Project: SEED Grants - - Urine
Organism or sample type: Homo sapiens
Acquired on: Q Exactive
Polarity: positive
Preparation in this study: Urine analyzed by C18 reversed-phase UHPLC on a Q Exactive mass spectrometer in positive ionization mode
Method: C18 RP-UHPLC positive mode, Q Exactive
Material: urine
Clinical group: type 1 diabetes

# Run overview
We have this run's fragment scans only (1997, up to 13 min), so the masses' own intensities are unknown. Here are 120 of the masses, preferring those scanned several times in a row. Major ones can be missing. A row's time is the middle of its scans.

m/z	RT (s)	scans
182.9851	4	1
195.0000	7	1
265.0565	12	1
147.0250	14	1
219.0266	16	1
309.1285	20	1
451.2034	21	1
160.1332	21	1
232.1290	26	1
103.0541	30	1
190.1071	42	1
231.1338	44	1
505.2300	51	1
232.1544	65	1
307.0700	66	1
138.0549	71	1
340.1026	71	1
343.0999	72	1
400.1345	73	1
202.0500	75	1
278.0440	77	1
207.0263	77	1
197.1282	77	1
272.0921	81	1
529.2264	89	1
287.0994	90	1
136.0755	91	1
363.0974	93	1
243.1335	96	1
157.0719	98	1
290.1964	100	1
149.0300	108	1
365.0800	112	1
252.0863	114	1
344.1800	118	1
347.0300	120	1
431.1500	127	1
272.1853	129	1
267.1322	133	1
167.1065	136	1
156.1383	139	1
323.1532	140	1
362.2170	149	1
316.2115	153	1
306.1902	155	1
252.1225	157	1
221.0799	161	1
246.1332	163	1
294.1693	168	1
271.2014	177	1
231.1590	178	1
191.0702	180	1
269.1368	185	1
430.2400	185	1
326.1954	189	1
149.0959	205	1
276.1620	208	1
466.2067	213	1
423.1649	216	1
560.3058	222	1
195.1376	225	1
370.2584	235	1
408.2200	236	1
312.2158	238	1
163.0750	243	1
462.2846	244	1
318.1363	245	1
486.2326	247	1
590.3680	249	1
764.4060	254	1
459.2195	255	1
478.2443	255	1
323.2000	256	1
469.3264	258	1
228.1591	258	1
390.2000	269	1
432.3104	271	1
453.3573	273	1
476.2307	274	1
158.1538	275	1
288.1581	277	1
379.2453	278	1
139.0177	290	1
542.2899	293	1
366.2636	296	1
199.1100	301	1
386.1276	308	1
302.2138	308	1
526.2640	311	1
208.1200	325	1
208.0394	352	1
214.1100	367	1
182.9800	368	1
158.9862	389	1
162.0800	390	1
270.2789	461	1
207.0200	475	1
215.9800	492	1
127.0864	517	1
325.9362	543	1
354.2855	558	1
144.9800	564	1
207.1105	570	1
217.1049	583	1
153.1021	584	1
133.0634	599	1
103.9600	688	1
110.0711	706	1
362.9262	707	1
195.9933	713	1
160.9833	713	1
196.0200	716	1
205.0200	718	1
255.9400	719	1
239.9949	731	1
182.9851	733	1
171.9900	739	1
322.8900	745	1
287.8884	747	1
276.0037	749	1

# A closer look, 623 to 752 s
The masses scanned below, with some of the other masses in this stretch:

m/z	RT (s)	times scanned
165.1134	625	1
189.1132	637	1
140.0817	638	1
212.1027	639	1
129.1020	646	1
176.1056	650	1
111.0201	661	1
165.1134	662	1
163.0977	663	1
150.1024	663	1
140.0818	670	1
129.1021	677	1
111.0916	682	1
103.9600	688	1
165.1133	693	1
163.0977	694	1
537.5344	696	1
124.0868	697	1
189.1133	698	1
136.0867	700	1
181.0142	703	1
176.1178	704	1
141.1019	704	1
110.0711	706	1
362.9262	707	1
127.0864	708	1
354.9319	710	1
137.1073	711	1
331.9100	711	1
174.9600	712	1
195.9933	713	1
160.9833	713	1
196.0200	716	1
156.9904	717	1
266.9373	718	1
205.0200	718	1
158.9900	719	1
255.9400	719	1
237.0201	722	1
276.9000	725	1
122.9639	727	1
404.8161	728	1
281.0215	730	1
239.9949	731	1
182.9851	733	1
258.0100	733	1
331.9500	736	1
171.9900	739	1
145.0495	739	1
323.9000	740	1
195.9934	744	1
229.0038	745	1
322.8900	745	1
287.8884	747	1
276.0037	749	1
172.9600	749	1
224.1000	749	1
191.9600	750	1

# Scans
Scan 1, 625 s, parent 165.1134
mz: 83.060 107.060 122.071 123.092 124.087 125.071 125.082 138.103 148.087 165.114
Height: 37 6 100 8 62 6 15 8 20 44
Composition C8H13N4+; not identified further.
Peak formulas, by exact mass:
165.114 = precursor
148.087 = C8H10N3+
138.103 = C7H12N3+
125.082 = C5H9N4+
124.087 = C6H10N3+
123.092 = C7H11N2+
122.071 = C6H8N3+
107.060 = C6H7N2+
83.060 = C4H7N2+

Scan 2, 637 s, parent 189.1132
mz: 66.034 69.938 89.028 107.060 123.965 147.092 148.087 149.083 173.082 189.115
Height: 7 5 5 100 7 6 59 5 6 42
Composition C10H13N4+; not identified further.
Peak formulas, by exact mass:
189.115 = precursor
173.082 = C9H9N4+
148.087 = C8H10N3+
147.092 = C9H11N2+
107.060 = C6H7N2+
66.034 = C4H4N+

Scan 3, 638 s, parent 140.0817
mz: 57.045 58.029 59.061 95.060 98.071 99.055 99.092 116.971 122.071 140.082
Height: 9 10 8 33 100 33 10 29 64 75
Composition C6H10N3O+; not identified further.
Peak formulas, by exact mass:
140.082 = precursor
122.071 = C6H8N3+
99.055 = C4H7N2O+
98.071 = C4H8N3+
95.060 = C5H7N2+
59.061 = C2H7N2+
58.029 = C2H4NO+
57.045 = C2H5N2+

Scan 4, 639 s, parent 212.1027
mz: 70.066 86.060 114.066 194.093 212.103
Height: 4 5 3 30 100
Likely formula C9H13N3O3 ([M+H]+, ion C9H14N3O3+).
Peak formulas, by exact mass:
212.103 = precursor
194.093 = C9H12N3O2+
114.066 = C4H8N3O+
86.060 = C4H8NO+
70.066 = C4H8N+

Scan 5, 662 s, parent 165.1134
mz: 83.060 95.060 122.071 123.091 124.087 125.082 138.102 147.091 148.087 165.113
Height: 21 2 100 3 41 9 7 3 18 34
Composition C8H13N4+; not identified further.
Peak formulas, by exact mass:
165.113 = precursor
148.087 = C8H10N3+
138.102 = C7H12N3+
125.082 = C5H9N4+
124.087 = C6H10N3+
122.071 = C6H8N3+
83.060 = C4H7N2+

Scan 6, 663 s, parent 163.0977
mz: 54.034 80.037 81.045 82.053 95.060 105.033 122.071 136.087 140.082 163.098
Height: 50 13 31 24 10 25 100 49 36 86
Composition C8H11N4+; not identified further.
Peak formulas, by exact mass:
163.098 = precursor
136.087 = C7H10N3+
122.071 = C6H8N3+
95.060 = C5H7N2+
81.045 = C4H5N2+
80.037 = C4H4N2+•
54.034 = C3H4N+

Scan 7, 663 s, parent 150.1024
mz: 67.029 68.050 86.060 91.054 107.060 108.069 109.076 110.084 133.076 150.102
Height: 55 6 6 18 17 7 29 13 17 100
Composition C8H12N3+; not identified further.
Peak formulas, by exact mass:
150.102 = precursor
133.076 = C8H9N2+
109.076 = C6H9N2+
108.069 = C6H8N2+•
107.060 = C6H7N2+
91.054 = C7H7+
68.050 = C4H6N+
67.029 = C3H3N2+

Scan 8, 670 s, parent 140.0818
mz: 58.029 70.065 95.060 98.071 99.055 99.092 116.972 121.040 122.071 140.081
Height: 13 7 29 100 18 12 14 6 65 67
Likely formula C6H9N3O ([M+H]+, ion C6H10N3O+). Class: Organonitrogen compounds.
Peak formulas, by exact mass:
140.081 = precursor
122.071 = C6H8N3+
99.055 = C4H7N2O+
98.071 = C4H8N3+
95.060 = C5H7N2+
70.065 = C4H8N+
58.029 = C2H4NO+

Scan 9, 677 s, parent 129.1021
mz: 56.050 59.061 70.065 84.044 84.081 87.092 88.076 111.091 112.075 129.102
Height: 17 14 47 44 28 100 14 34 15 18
Likely formula C6H12N2O ([M+H]+, ion C6H13N2O+).
Peak formulas, by exact mass:
129.102 = precursor
112.075 = C6H10NO+
111.091 = C6H11N2+
88.076 = C4H10NO+
87.092 = C4H11N2+
84.081 = C5H10N+
84.044 = C4H6NO+
70.065 = C4H8N+
59.061 = C2H7N2+
56.050 = C3H6N+

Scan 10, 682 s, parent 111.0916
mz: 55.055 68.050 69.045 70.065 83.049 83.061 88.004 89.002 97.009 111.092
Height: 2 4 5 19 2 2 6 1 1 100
Composition C6H11N2+; not identified further.
Peak formulas, by exact mass:
111.092 = precursor
83.061 = C4H7N2+
70.065 = C4H8N+
69.045 = C3H5N2+
68.050 = C4H6N+
55.055 = C4H7+

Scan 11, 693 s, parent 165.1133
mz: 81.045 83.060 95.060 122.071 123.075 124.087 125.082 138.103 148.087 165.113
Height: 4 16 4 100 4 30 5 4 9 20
Composition C8H13N4+; not identified further.
Peak formulas, by exact mass:
165.113 = precursor
148.087 = C8H10N3+
138.103 = C7H12N3+
125.082 = C5H9N4+
124.087 = C6H10N3+
122.071 = C6H8N3+
95.060 = C5H7N2+
83.060 = C4H7N2+

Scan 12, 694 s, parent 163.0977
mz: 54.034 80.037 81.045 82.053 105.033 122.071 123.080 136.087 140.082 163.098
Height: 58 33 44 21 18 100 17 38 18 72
Composition C8H11N4+; not identified further.
Peak formulas, by exact mass:
163.098 = precursor
136.087 = C7H10N3+
123.080 = C6H9N3+•
122.071 = C6H8N3+
81.045 = C4H5N2+
80.037 = C4H4N2+•
54.034 = C3H4N+

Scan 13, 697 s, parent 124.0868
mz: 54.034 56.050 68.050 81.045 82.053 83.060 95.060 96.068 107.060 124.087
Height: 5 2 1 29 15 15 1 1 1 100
Composition C6H10N3+; not identified further.
Peak formulas, by exact mass:
124.087 = precursor
107.060 = C6H7N2+
83.060 = C4H7N2+
81.045 = C4H5N2+
68.050 = C4H6N+
56.050 = C3H6N+
54.034 = C3H4N+

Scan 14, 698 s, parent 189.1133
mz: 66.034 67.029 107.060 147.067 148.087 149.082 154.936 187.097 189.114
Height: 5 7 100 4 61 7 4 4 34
Composition C10H13N4+; not identified further.
Peak formulas, by exact mass:
189.114 = precursor
149.082 = C7H9N4+
148.087 = C8H10N3+
147.067 = C7H7N4+
107.060 = C6H7N2+
67.029 = C3H3N2+
66.034 = C4H4N+

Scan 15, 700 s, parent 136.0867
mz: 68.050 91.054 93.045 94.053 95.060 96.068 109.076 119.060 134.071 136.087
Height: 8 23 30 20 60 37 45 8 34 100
Composition C7H10N3+; not identified further.
Peak formulas, by exact mass:
136.087 = precursor
119.060 = C7H7N2+
109.076 = C6H9N2+
95.060 = C5H7N2+
94.053 = C5H6N2+•
93.045 = C5H5N2+
68.050 = C4H6N+

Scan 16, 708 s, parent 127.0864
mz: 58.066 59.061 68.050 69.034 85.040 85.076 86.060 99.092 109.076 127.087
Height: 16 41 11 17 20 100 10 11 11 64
Composition C6H11N2O+; not identified further.
Peak formulas, by exact mass:
127.087 = precursor
109.076 = C6H9N2+
99.092 = C5H11N2+
86.060 = C4H8NO+
85.076 = C4H9N2+
85.040 = C3H5N2O+
69.034 = C4H5O+
68.050 = C4H6N+
59.061 = C2H7N2+
58.066 = C3H8N+

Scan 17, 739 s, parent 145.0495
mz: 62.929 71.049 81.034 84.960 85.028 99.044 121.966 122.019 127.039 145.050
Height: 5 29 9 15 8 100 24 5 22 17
Composition C6H9O4+; not identified further.
Peak formulas, by exact mass:
145.050 = precursor
127.039 = C6H7O3+
99.044 = C5H7O2+
85.028 = C4H5O2+
81.034 = C5H5O+
71.049 = C4H7O+

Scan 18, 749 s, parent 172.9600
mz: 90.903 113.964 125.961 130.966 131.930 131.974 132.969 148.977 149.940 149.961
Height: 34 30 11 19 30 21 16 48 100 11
Likely inorganic or metal-containing ion.

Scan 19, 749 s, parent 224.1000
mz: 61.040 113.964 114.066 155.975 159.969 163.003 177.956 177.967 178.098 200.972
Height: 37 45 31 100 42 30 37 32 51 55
By mass alone: 114.066 C4H8N3O+.

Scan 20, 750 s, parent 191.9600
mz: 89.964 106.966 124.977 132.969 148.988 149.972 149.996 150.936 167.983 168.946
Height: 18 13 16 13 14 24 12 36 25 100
Likely inorganic or metal-containing ion.

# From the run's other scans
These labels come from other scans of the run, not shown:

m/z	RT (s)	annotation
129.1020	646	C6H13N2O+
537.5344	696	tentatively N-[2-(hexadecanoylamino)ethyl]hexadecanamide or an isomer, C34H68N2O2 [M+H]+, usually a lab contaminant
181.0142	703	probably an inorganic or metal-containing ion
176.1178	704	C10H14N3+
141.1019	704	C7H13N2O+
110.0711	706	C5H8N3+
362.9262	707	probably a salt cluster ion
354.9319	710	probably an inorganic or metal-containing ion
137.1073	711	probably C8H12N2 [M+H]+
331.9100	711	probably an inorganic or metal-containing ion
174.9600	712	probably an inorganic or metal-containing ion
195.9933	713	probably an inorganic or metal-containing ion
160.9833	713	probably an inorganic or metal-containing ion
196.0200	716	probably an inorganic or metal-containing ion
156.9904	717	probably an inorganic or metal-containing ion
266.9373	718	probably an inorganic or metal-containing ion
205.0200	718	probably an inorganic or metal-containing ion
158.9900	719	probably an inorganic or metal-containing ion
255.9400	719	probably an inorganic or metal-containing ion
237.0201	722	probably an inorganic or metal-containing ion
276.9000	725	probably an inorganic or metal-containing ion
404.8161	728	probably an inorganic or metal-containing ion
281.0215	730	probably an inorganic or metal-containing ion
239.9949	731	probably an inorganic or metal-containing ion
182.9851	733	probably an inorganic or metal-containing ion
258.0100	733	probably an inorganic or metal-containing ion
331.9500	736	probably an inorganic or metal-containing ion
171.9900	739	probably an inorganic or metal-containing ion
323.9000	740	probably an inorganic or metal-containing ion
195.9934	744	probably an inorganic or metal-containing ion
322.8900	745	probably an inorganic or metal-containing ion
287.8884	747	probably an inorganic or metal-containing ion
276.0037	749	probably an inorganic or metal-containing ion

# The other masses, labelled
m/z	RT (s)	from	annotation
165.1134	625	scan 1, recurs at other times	C8H13N4+ (perhaps background, or a peak's tail)
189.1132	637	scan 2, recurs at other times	C10H13N4+ (perhaps background, or a peak's tail)
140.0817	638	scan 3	C6H10N3O+
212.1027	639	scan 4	probably C9H13N3O3 [M+H]+
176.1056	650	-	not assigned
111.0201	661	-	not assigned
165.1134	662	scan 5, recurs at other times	C8H13N4+ (perhaps background, or a peak's tail)
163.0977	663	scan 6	C8H11N4+
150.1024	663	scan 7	C8H12N3+
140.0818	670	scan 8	probably C6H9N3O [M+H]+
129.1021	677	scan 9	probably C6H12N2O [M+H]+
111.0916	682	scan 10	C6H11N2+
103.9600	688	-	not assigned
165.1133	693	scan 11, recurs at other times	C8H13N4+ (perhaps background, or a peak's tail)
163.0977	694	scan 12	C8H11N4+
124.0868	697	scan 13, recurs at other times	C6H10N3+ (perhaps background, or a peak's tail)
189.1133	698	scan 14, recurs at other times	C10H13N4+ (perhaps background, or a peak's tail)
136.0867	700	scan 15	C7H10N3+
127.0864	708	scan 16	C6H11N2O+
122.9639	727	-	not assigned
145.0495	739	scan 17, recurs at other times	C6H9O4+ (perhaps background, or a peak's tail)
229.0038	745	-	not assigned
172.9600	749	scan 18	probably an inorganic or metal-containing ion
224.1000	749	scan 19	not assigned
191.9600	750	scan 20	probably an inorganic or metal-containing ion